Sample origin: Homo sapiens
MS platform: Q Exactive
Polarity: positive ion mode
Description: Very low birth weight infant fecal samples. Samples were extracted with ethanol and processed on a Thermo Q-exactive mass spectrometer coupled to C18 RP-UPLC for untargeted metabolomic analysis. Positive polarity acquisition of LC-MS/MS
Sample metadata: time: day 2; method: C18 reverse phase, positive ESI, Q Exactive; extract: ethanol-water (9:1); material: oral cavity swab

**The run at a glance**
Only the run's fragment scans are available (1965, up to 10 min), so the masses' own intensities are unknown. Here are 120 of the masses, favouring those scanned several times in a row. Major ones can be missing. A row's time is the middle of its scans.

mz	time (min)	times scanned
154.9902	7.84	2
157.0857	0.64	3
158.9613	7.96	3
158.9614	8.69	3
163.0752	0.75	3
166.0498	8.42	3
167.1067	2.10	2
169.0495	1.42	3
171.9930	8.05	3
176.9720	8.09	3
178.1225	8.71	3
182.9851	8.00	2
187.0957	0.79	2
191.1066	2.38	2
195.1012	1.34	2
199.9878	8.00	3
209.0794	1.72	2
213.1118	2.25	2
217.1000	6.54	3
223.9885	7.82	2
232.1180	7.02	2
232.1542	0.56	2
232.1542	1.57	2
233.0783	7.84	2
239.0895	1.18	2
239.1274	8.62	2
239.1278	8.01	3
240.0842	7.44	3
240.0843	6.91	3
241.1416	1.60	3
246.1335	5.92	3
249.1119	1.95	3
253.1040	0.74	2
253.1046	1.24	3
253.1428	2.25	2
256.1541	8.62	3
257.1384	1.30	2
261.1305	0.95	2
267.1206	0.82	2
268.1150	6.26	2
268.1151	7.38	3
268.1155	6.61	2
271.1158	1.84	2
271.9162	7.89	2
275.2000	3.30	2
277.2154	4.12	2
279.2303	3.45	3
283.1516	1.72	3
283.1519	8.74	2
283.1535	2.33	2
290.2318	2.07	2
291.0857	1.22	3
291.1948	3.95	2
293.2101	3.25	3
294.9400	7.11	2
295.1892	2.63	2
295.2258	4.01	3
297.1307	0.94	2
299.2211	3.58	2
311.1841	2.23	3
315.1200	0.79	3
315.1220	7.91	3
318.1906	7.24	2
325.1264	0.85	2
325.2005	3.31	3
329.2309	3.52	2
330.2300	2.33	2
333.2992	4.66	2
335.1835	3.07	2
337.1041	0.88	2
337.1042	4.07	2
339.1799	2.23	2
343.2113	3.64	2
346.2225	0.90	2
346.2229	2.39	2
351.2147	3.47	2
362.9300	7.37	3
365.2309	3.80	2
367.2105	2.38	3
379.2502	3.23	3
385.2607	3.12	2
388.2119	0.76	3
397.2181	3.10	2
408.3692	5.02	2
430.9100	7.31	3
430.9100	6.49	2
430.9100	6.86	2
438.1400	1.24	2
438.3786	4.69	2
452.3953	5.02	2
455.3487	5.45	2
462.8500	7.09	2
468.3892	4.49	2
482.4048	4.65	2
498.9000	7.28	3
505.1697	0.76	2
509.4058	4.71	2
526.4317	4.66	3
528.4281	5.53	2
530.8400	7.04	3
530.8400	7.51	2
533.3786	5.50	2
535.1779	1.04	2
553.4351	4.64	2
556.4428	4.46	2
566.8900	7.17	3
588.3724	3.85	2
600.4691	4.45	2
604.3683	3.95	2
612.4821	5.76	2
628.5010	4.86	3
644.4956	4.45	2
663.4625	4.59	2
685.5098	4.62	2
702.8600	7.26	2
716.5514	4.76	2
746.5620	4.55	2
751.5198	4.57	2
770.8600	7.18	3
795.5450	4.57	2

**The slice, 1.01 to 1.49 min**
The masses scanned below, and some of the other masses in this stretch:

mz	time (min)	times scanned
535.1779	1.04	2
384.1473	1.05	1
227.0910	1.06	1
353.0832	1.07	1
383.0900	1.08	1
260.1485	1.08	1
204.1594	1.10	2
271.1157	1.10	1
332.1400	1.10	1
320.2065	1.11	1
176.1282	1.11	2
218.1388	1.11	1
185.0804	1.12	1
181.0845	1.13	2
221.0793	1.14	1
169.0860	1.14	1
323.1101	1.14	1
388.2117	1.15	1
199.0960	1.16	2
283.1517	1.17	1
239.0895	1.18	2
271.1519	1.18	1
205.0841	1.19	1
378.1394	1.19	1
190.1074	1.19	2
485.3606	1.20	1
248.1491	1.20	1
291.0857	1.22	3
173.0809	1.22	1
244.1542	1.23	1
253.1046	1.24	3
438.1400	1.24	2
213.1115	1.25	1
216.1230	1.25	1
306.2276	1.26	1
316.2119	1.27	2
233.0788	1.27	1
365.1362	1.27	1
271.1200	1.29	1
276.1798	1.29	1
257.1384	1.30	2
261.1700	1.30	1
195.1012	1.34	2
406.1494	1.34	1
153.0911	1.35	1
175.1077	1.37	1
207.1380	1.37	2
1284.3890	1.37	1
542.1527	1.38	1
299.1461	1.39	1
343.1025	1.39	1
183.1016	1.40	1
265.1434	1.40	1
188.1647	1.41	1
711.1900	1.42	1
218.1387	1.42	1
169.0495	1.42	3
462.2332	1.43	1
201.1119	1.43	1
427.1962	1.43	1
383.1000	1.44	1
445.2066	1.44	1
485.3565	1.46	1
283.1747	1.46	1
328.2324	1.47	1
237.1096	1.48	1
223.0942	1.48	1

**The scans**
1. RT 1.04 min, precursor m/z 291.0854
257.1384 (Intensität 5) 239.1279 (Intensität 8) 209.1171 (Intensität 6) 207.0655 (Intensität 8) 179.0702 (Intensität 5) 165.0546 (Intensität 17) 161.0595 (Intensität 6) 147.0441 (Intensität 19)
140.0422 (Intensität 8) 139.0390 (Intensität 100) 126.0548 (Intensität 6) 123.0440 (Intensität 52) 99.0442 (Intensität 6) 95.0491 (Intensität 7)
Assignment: Level 3: C15H14O6 | [M+H]+ | epicatechin or isomer | Oc1cc(O)c2c(c1)OC(c1ccc(O)c(O)c1)C(O)C2 Alternative with the same formula: 3`,4,4`,5,7-Pentahydroxyflavan (Oc1cc(O)c2c(c1)OC(c1ccc(O)c(O)c1)CC2O).
Annotated peaks: 95.0491 = C6H7O+; 123.0440 = C7H7O2+; 139.0390 = C7H7O3+; 147.0441 = C9H7O2+; 161.0595 = C10H9O2+; 165.0546 = C9H9O3+; 179.0702 = C10H11O3+; 207.0655 = C11H11O4+

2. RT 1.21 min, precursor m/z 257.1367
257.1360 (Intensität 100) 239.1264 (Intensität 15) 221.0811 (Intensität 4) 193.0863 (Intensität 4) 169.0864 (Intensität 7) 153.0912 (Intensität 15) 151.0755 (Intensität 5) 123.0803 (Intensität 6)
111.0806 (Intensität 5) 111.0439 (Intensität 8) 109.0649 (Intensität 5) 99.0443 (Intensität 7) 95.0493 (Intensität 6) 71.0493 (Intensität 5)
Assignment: Neutral losses: H2O to 239.1264. No formula scored well. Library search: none.

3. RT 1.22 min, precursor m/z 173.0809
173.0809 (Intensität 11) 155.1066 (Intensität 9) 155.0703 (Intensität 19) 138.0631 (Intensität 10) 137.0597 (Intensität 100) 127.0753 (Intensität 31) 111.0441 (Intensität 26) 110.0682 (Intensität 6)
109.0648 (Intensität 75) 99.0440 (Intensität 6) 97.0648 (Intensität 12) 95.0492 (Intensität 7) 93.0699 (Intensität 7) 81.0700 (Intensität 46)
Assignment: Ion formula C8H13O4+; adduct and structure open.
Annotated peaks: 81.0700 = C6H9+; 93.0699 = C7H9+; 95.0492 = C6H7O+; 97.0648 = C6H9O+; 99.0440 = C5H7O2+; 109.0648 = C7H9O+; 111.0441 = C6H7O2+; 127.0753 = C7H11O2+; 137.0597 = C8H9O2+; 155.0703 = C8H11O3+; 173.0809 = C8H13O4+ precursor

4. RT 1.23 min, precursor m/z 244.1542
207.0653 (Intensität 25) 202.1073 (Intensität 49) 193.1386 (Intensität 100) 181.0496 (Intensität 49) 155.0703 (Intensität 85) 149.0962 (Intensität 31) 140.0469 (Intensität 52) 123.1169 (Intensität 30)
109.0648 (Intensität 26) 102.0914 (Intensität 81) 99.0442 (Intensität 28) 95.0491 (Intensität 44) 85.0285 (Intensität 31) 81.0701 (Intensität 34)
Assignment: Tentative composition C12H22NO4+.
Annotated peaks: 81.0701 = C6H9+; 85.0285 = C4H5O2+; 95.0491 = C6H7O+; 99.0442 = C5H7O2+; 109.0648 = C7H9O+; 123.1169 = C9H15+; 140.0469 = C7H8O3+•; 155.0703 = C8H11O3+; 202.1073 = C9H16NO4+

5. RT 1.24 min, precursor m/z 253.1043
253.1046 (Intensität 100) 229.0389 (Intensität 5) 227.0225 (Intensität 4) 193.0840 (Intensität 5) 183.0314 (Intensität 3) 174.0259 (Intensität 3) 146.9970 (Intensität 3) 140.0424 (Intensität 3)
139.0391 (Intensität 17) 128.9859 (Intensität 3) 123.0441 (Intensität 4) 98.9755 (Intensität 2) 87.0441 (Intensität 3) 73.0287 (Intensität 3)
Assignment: Ion C11H18NaO5+, likely [M+Na]+ of C11H18O5; structure open.
Annotated peaks: 73.0287 = C3H5O2+; 87.0441 = C4H7O2+; 123.0441 = C7H7O2+; 139.0391 = C7H7O3+; 193.0840 = C9H14NaO3+; 253.1046 = C11H18NaO5+ precursor

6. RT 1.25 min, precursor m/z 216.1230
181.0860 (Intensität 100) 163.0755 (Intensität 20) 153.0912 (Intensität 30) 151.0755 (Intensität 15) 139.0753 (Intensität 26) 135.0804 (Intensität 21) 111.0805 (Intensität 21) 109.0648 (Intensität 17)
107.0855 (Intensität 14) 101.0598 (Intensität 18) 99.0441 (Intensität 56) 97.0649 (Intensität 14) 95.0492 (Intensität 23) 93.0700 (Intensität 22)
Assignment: Ion C10H18NO4+, likely [M+NH4]+ of C10H14O4; structure open.
Chance of each structure for C10H14O4 [M+NH4]+: 1-(2-methyl-5-oxooxolan-2-yl)pentane-1,4-dione, CC(=O)CCC(=O)C1(C)CCC(=O)O1 0.23; CC1C2OC3(C)CC(=O)C1CC3(O)O2 0.03; none of these 0.74
Annotated peaks: 93.0700 = C7H9+; 95.0492 = C6H7O+; 97.0649 = C6H9O+; 99.0441 = C5H7O2+; 101.0598 = C5H9O2+; 107.0855 = C8H11+; 109.0648 = C7H9O+; 111.0805 = C7H11O+; 139.0753 = C8H11O2+; 151.0755 = C9H11O2+; 153.0912 = C9H13O2+; 163.0755 = C10H11O2+; 181.0860 = C10H13O3+

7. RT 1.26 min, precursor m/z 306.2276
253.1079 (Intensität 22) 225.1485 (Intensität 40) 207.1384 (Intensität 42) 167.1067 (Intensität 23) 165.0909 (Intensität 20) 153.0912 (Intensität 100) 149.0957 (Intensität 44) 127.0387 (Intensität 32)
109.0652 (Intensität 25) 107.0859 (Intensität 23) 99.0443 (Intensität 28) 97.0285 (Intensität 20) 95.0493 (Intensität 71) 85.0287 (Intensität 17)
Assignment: Tentative composition C15H32NO5+. Another ion of the same compound would help confirm this.
Annotated peaks: 85.0287 = C4H5O2+; 95.0493 = C6H7O+; 97.0285 = C5H5O2+; 99.0443 = C5H7O2+; 107.0859 = C8H11+; 109.0652 = C7H9O+; 127.0387 = C6H7O3+; 153.0912 = C9H13O2+; 165.0909 = C10H13O2+; 167.1067 = C10H15O2+; 207.1384 = C13H19O2+; 225.1485 = C13H21O3+

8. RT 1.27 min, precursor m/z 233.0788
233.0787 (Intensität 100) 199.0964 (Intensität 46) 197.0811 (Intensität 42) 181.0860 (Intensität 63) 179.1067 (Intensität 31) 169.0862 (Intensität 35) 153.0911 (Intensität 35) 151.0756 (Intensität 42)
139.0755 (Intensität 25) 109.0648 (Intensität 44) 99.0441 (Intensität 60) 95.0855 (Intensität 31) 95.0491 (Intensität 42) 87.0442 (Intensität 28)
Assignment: Ion C11H14NaO4+, likely [M+Na]+ of C11H14O4; structure open.
Annotated peaks: 87.0442 = C4H7O2+; 95.0491 = C6H7O+; 95.0855 = C7H11+; 99.0441 = C5H7O2+; 109.0648 = C7H9O+; 139.0755 = C8H11O2+; 151.0756 = C9H11O2+; 153.0911 = C9H13O2+; 169.0862 = C9H13O3+; 181.0860 = C10H13O3+; 197.0811 = C10H13O4+; 233.0787 = C11H14NaO4+ precursor

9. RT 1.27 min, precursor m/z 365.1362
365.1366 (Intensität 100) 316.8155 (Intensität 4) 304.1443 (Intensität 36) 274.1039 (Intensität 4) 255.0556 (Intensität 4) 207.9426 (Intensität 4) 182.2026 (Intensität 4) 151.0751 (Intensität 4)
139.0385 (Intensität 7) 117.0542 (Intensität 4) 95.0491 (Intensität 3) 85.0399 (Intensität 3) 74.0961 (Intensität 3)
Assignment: Tentative composition C20H22NaO5+. This scan alone may not settle the call.
Annotated peaks: 95.0491 = C6H7O+; 117.0542 = C5H9O3+; 139.0385 = C7H7O3+; 151.0751 = C9H11O2+; 304.1443 = C19H21NaO2+•; 365.1366 = C20H22NaO5+ precursor

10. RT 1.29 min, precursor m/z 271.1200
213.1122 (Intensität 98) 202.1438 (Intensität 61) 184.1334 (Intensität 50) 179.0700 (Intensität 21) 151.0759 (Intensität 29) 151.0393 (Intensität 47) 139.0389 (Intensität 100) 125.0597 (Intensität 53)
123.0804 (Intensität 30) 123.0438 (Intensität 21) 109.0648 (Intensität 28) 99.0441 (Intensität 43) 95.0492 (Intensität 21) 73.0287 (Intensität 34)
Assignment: Fragments with one fitting formula: 73.0287 C3H5O2+. No formula scored well. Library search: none.

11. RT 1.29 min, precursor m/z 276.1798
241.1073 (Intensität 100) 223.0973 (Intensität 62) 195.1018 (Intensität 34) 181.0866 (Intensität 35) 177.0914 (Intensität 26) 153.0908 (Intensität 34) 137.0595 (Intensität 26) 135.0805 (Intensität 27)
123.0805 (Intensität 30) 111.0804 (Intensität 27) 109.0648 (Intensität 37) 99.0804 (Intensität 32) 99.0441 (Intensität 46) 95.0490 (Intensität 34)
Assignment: Tentative composition C13H26NO5+. Another ion of the same compound would help confirm this.
Annotated peaks: 95.0490 = C6H7O+; 99.0441 = C5H7O2+; 99.0804 = C6H11O+; 109.0648 = C7H9O+; 111.0804 = C7H11O+; 137.0595 = C8H9O2+; 177.0914 = C11H13O2+; 181.0866 = C10H13O3+; 195.1018 = C11H15O3+

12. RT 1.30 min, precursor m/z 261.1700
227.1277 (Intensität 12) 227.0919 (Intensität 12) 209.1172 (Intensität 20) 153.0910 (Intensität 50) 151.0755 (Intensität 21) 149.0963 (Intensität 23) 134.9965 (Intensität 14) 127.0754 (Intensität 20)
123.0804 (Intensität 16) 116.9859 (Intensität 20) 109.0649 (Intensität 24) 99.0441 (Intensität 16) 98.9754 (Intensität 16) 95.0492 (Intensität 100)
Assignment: Tentative composition C13H25O5+.
Annotated peaks: 95.0492 = C6H7O+; 99.0441 = C5H7O2+; 109.0649 = C7H9O+; 127.0754 = C7H11O2+; 209.1172 = C12H17O3+; 227.1277 = C12H19O4+

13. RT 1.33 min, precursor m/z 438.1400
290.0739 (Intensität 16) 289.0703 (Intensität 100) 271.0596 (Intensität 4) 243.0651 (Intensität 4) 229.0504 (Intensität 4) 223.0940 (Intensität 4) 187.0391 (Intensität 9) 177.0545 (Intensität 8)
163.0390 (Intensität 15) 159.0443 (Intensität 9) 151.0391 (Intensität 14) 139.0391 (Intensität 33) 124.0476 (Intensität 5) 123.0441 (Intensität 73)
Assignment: Ion C20H24NO10+, likely [M+NH4]+ of C20H20O10; structure open. Likely class: Flavonoids.
Annotated peaks: 123.0441 = C7H7O2+; 139.0391 = C7H7O3+; 151.0391 = C8H7O3+; 159.0443 = C10H7O2+; 163.0390 = C9H7O3+; 177.0545 = C10H9O3+; 187.0391 = C11H7O3+; 243.0651 = C14H11O4+; 289.0703 = C15H13O6+

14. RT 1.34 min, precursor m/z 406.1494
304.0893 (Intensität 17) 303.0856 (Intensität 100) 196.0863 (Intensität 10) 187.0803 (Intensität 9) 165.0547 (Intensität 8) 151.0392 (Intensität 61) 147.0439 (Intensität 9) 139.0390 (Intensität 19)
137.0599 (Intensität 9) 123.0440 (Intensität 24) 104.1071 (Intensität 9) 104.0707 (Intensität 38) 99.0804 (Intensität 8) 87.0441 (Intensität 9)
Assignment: Ion C20H24NO8+, likely [M+H]+ of C20H23NO8; structure open.
Chance of each structure for C20H23NO8 [M+H]+: O=C(O)CCCNCc1c(O)cc(O)c2c1OC(c1ccc(O)c(O)c1)C(O)C2 (in silico) 0.20; none of these 0.80
Annotated peaks: 87.0441 = C4H7O2+; 99.0804 = C6H11O+; 104.0707 = C4H10NO2+; 104.1071 = C5H14NO+; 123.0440 = C7H7O2+; 137.0599 = C8H9O2+; 139.0390 = C7H7O3+; 147.0439 = C9H7O2+; 151.0392 = C8H7O3+; 165.0547 = C9H9O3+; 303.0856 = C16H15O6+

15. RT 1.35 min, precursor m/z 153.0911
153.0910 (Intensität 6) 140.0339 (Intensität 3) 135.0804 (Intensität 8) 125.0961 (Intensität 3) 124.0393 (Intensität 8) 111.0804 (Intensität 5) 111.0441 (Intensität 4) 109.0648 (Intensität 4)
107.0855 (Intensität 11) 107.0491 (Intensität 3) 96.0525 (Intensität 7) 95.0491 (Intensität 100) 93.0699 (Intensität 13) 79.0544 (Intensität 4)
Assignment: Ion formula C9H13O2+; adduct and structure open.
Annotated peaks: 79.0544 = C6H7+; 93.0699 = C7H9+; 95.0491 = C6H7O+; 107.0855 = C8H11+; 109.0648 = C7H9O+; 111.0804 = C7H11O+; 153.0910 = C9H13O2+ precursor

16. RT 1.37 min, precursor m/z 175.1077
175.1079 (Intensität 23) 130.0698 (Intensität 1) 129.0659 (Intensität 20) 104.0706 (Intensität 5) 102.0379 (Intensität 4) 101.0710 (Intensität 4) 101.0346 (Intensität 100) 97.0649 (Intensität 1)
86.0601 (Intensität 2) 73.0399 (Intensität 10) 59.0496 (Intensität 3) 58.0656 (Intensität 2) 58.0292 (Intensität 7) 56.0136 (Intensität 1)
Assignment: Ion C7H15N2O3+, likely [M+H]+ of C7H14N2O3; structure open.
Chance of each structure for C7H14N2O3 [M+H]+: 4,5-diethoxyimidazolidin-2-one, CCOC1NC(=O)NC1OCC 0.34; none of these 0.66
Annotated peaks: 58.0292 = C2H4NO+; 73.0399 = C2H5N2O+; 101.0346 = C3H5N2O2+; 101.0710 = C4H9N2O+; 104.0706 = C4H10NO2+; 129.0659 = C5H9N2O2+; 175.1079 = C7H15N2O3+ precursor

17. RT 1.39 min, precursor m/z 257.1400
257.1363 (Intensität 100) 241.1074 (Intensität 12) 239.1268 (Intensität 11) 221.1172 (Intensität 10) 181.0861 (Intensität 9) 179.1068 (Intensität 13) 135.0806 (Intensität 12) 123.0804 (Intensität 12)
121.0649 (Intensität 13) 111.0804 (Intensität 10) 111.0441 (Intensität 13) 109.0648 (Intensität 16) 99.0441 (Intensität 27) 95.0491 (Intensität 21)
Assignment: Ion formula C13H21O5+; adduct and structure open. Another ion of the same compound would help confirm this.
Annotated peaks: 95.0491 = C6H7O+; 99.0441 = C5H7O2+; 109.0648 = C7H9O+; 111.0441 = C6H7O2+; 111.0804 = C7H11O+; 121.0649 = C8H9O+; 179.1068 = C11H15O2+; 181.0861 = C10H13O3+; 221.1172 = C13H17O3+; 239.1268 = C13H19O4+; 241.1074 = C12H17O5+; 257.1363 = C13H21O5+ precursor

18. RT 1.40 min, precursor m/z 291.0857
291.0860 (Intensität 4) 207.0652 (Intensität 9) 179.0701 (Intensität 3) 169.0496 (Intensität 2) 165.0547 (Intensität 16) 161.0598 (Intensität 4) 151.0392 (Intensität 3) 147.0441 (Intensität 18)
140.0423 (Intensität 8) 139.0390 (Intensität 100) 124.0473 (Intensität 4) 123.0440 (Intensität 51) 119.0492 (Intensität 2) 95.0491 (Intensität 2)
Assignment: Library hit: epicatechin; C15H14O6; [M+H]+; Oc1cc(O)c2c(c1)OC(c1ccc(O)c(O)c1)C(O)C2. Alternative with the same formula: 3`,4,4`,5,7-Pentahydroxyflavan (Oc1cc(O)c2c(c1)OC(c1ccc(O)c(O)c1)CC2O).
Annotated peaks: 95.0491 = C6H7O+; 119.0492 = C8H7O+; 123.0440 = C7H7O2+; 139.0390 = C7H7O3+; 147.0441 = C9H7O2+; 151.0392 = C8H7O3+; 161.0598 = C10H9O2+; 165.0547 = C9H9O3+; 169.0496 = C8H9O4+; 179.0701 = C10H11O3+; 207.0652 = C11H11O4+; 291.0860 = C15H15O6+ precursor

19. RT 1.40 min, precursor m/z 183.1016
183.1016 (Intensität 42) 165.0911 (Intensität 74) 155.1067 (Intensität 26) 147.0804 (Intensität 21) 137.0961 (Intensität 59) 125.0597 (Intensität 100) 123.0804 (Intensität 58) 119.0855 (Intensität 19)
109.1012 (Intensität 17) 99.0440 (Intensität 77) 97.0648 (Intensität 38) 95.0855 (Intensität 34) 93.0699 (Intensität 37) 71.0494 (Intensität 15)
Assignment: Ion formula C10H15O3+; adduct and structure open.
Annotated peaks: 71.0494 = C4H7O+; 93.0699 = C7H9+; 95.0855 = C7H11+; 97.0648 = C6H9O+; 99.0440 = C5H7O2+; 109.1012 = C8H13+; 119.0855 = C9H11+; 125.0597 = C7H9O2+; 137.0961 = C9H13O+; 147.0804 = C10H11O+; 155.1067 = C9H15O2+; 165.0911 = C10H13O2+; 183.1016 = C10H15O3+ precursor

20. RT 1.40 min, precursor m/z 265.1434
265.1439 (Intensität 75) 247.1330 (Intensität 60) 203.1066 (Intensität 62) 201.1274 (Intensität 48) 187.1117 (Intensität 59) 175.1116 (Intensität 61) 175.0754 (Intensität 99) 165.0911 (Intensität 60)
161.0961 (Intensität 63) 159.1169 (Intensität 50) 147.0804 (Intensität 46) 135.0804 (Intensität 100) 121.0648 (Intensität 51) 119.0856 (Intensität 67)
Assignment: Ion formula C15H21O4+; adduct and structure open.
Annotated peaks: 119.0856 = C9H11+; 121.0648 = C8H9O+; 147.0804 = C10H11O+; 159.1169 = C12H15+; 161.0961 = C11H13O+; 165.0911 = C10H13O2+; 175.0754 = C11H11O2+; 175.1116 = C12H15O+; 187.1117 = C13H15O+; 201.1274 = C14H17O+; 203.1066 = C13H15O2+; 247.1330 = C15H19O3+; 265.1439 = C15H21O4+ precursor

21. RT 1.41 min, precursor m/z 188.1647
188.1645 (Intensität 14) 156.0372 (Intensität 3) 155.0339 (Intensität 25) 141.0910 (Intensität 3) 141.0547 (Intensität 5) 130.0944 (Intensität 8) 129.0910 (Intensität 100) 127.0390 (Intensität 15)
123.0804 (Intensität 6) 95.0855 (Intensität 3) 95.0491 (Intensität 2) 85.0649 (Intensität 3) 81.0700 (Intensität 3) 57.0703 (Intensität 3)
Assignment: Ion C10H22NO2+, likely [M]+ of C10H22NO2; structure open. Likely class: Organonitrogen compounds.
Chance of each structure for C10H22NO2 [M]+: trimethyl-[2-(3-methylbutanoyloxy)ethyl]azanium, CC(C)CC(=O)OCC[N+](C)(C)C 0.16; trimethyl(2-pentanoyloxyethyl)azanium, CCCCC(=O)OCC[N+](C)(C)C 0.08; none of these 0.76
Annotated peaks: 129.0910 = C7H13O2+; 188.1645 = C10H22NO2+ precursor

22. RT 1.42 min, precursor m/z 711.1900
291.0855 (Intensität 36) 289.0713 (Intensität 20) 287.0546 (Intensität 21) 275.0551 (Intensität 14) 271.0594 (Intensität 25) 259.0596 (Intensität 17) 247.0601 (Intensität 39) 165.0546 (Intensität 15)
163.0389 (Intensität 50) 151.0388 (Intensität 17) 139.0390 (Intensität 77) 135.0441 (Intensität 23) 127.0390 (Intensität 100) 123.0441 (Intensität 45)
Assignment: Ion C35H35O16+, likely [M+H]+ of C35H34O16; structure open. Likely class: Flavonoids.
Chance of each structure for C35H34O16 [M+H]+: Oc1cc(O)c2c(c1)OC(c1ccc(O)c(O)c1)C(OC1OCC(O)C(O)C1O)C2c1c(O)cc(O)c2c1OC(c1ccc(O)c(O)c1)C(O)C2 (in silico) 0.16; Oc1cc(O)c2c(c1)OC(c1ccc(O)c(O)c1)C(O)C2c1c(OC2OCC(O)C(O)C2O)cc(O)c2c1OC(c1ccc(O)c(O)c1)C(O)C2 0.06; none of these 0.78
Annotated peaks: 123.0441 = C7H7O2+; 127.0390 = C6H7O3+; 135.0441 = C8H7O2+; 139.0390 = C7H7O3+; 151.0388 = C8H7O3+; 163.0389 = C9H7O3+; 165.0546 = C9H9O3+; 247.0601 = C13H11O5+; 259.0596 = C14H11O5+; 271.0594 = C15H11O5+; 275.0551 = C14H11O6+; 287.0546 = C15H11O6+; 289.0713 = C15H13O6+; 291.0855 = C15H15O6+

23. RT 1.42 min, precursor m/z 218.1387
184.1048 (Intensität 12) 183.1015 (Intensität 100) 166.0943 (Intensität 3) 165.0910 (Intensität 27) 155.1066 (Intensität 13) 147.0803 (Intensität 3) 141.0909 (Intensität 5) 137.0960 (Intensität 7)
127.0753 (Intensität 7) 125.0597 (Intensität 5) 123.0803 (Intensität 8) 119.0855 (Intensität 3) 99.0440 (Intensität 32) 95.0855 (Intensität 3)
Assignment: Ion C10H20NO4+, likely [M+NH4]+ of C10H16O4; structure open.
Chance of each structure for C10H16O4 [M+NH4]+: 6,9-dioxo-decanoic acid, CC(=O)CCC(=O)CCCCC(=O)O 0.18; none of these 0.82
Annotated peaks: 99.0440 = C5H7O2+; 125.0597 = C7H9O2+; 127.0753 = C7H11O2+; 137.0960 = C9H13O+; 141.0909 = C8H13O2+; 155.1066 = C9H15O2+; 165.0910 = C10H13O2+; 183.1015 = C10H15O3+

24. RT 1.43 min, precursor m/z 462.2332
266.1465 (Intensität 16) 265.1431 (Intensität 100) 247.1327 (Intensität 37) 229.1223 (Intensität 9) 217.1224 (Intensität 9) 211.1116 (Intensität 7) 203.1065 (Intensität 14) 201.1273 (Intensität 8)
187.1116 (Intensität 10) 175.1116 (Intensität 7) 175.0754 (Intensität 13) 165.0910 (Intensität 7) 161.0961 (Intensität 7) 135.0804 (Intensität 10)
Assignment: Ion C21H36NO10+, likely [M+NH4]+ of C21H32O10; structure open.
Chance of each structure for C21H32O10 [M+NH4]+: dihydrophaseic acid 4-O-glucoside, CC(C=CC1(O)C2(C)COC1(C)CC(OC1OC(CO)C(O)C(O)C1O)C2)=CC(=O)O 0.28; CC1C2(OC3OC(CO)C(O)C(O)C3O)CC34CC(=O)OC3(CC(O)C4C)C1(C)CO2 0.05; none of these 0.67
Annotated peaks: 161.0961 = C11H13O+; 165.0910 = C10H13O2+; 175.0754 = C11H11O2+; 175.1116 = C12H15O+; 187.1116 = C13H15O+; 201.1273 = C14H17O+; 203.1065 = C13H15O2+; 211.1116 = C15H15O+; 217.1224 = C14H17O2+; 229.1223 = C15H17O2+; 247.1327 = C15H19O3+; 265.1431 = C15H21O4+

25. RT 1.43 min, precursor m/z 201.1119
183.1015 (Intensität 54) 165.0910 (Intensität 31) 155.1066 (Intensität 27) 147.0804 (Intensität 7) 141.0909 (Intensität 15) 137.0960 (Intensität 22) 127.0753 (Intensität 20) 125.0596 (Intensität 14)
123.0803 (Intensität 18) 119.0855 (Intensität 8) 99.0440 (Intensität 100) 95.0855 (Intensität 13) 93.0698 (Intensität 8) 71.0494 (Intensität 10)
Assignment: Elutes with scan 23, and together they fit one molecule, C10H16O4, as [M+NH4]+ there and [M+H]+ here. The ion is then C10H17O4+.
Annotated peaks: 71.0494 = C4H7O+; 93.0698 = C7H9+; 95.0855 = C7H11+; 99.0440 = C5H7O2+; 119.0855 = C9H11+; 125.0596 = C7H9O2+; 127.0753 = C7H11O2+; 137.0960 = C9H13O+; 141.0909 = C8H13O2+; 147.0804 = C10H11O+; 155.1066 = C9H15O2+; 165.0910 = C10H13O2+; 183.1015 = C10H15O3+

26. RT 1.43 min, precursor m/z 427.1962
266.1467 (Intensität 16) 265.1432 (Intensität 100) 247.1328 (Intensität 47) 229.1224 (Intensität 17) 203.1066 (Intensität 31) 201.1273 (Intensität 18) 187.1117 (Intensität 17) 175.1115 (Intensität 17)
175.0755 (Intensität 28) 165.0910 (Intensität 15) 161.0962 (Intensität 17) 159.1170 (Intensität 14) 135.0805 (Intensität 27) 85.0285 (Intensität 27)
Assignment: Elutes with scan 24, and the two masses fit one molecule, C21H32O10, as [M+NH4]+ there and [M+H-H2O]+ here. The ion is then C21H31O9+.
Annotated peaks: 85.0285 = C4H5O2+; 159.1170 = C12H15+; 161.0962 = C11H13O+; 175.0755 = C11H11O2+; 187.1117 = C13H15O+; 201.1273 = C14H17O+; 229.1224 = C15H17O2+; 247.1328 = C15H19O3+; 265.1432 = C15H21O4+

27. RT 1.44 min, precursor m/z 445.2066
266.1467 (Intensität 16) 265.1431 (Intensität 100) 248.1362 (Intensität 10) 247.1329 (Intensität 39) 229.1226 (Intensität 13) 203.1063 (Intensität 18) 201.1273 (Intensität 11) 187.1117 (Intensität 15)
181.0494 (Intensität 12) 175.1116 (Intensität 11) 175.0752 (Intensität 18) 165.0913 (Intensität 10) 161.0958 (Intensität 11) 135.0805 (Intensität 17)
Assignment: Appears at about the same time as scan 24, and the two masses fit one molecule, C21H32O10, as [M+NH4]+ there and [M+H]+ here. Level 3: C21H32O10 | [M+H]+ | C(C)(C=CC1(O)C2(C)COC1(C)CC(OC1OC(CO)C(O)C(O)C1O)C2)=CC(=O)O or isomer.
Annotated peaks: 161.0958 = C11H13O+; 175.0752 = C11H11O2+; 187.1117 = C13H15O+; 201.1273 = C14H17O+; 229.1226 = C15H17O2+; 247.1329 = C15H19O3+; 265.1431 = C15H21O4+

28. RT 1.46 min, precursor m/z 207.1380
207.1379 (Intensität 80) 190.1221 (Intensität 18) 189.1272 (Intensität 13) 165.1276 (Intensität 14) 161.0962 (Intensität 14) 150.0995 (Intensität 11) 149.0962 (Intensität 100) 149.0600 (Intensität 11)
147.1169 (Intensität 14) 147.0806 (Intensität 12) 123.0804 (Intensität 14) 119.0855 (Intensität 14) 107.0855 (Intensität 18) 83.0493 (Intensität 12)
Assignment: Ion formula C13H19O2+; adduct and structure open.
Annotated peaks: 83.0493 = C5H7O+; 107.0855 = C8H11+; 119.0855 = C9H11+; 147.0806 = C10H11O+; 147.1169 = C11H15+; 149.0600 = C9H9O2+; 161.0962 = C11H13O+; 165.1276 = C11H17O+; 189.1272 = C13H17O+; 207.1379 = C13H19O2+ precursor

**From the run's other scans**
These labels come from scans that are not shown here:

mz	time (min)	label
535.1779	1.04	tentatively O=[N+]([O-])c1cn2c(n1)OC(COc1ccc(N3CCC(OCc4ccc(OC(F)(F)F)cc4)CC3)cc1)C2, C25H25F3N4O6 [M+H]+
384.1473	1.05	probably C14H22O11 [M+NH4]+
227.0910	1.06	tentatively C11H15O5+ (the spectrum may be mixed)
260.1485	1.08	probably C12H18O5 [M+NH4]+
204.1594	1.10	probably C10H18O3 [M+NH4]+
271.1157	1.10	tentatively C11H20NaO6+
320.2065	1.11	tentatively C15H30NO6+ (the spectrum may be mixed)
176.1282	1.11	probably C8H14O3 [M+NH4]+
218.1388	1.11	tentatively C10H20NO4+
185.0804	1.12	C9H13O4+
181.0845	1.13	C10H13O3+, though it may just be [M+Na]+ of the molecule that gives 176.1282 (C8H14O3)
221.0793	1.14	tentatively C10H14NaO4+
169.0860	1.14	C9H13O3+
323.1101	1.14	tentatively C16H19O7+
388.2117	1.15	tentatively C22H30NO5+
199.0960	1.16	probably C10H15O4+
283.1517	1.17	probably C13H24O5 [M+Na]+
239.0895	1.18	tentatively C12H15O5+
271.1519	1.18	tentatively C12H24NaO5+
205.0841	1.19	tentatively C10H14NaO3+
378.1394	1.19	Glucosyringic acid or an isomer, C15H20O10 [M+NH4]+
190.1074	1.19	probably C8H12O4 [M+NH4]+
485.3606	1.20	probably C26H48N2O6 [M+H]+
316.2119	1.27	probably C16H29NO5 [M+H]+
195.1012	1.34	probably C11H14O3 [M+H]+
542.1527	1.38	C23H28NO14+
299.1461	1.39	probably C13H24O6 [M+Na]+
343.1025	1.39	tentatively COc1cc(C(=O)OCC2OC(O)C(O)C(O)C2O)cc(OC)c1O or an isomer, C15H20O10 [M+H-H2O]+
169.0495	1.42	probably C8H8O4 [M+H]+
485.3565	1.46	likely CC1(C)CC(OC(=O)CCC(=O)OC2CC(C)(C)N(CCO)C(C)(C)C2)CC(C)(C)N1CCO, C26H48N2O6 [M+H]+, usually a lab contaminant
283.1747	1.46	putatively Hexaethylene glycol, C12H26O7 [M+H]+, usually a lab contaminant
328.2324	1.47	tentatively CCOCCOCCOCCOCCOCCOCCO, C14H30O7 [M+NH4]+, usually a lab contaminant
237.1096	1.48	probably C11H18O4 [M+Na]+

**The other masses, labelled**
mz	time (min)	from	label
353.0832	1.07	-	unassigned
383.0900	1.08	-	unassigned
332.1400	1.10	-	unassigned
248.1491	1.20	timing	probably [M+NH4]+ of the molecule that gives 253.1046 (C11H18O5)
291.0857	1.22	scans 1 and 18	putatively epicatechin or an isomer, C15H14O6 [M+H]+
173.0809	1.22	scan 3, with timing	probably [M+H]+ of the molecule that gives 190.1074 (C8H12O4)
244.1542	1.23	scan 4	tentatively C12H22NO4+
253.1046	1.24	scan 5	probably C11H18O5 [M+Na]+
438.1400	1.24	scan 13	probably C20H20O10 [M+NH4]+
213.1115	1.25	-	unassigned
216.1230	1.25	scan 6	probably C10H14O4 [M+NH4]+
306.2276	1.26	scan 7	tentatively C15H32NO5+
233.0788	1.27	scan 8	probably C11H14O4 [M+Na]+
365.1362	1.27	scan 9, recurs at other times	tentatively C20H22NaO5+ (perhaps background, or a peak's tail)
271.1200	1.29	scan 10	unassigned
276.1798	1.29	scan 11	tentatively C13H26NO5+
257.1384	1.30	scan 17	probably C13H21O5+
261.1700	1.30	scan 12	tentatively C13H25O5+
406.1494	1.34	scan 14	probably C20H23NO8 [M+H]+
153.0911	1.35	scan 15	C9H13O2+
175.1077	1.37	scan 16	probably C7H14N2O3 [M+H]+
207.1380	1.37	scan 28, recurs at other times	C13H19O2+ (perhaps background, or a peak's tail)
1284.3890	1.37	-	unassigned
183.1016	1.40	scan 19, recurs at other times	C10H15O3+ (perhaps background, or a peak's tail)
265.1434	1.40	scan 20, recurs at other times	C15H21O4+ (perhaps background, or a peak's tail)
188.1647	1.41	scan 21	probably C10H22NO2 [M]+
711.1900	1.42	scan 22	probably C35H34O16 [M+H]+
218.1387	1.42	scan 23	probably C10H16O4 [M+NH4]+
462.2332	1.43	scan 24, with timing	probably [M+NH4]+ of the molecule that gives 445.2066 (C21H32O10)
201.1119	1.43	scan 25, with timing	probably [M+H]+ of the molecule that gives 218.1387 (C10H16O4)
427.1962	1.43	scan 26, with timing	probably [M+H-H2O]+ of the molecule that gives 445.2066 (C21H32O10)
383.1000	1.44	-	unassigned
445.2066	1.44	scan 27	tentatively CC(C=CC1(O)C2(C)COC1(C)CC(OC1OC(CO)C(O)C(O)C1O)C2)=CC(=O)O or an isomer, C21H32O10 [M+H]+
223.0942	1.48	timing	probably [M+Na]+ of the molecule that gives 218.1387 (C10H16O4)

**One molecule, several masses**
- At 1.19 min, 2 masses probably come from one molecule, C8H12O4: 190.1074 [M+NH4]+ and 173.0809 [M+H]+.
- At 1.24 min, 2 masses probably come from one molecule, C11H18O5: 253.1046 [M+Na]+ and 248.1491 [M+NH4]+.
- At 1.42 min, 3 masses probably come from one molecule, C10H16O4: 218.1387 [M+NH4]+, 201.1119 [M+H]+ and 223.0942 [M+Na]+.
- At 1.44 min, 3 masses probably come from one molecule, tentatively CC(C=CC1(O)C2(C)COC1(C)CC(OC1OC(CO)C(O)C(O)C1O)C2)=CC(=O)O or an isomer (C21H32O10): 445.2066 [M+H]+, 462.2332 [M+NH4]+ and 427.1962 [M+H-H2O]+.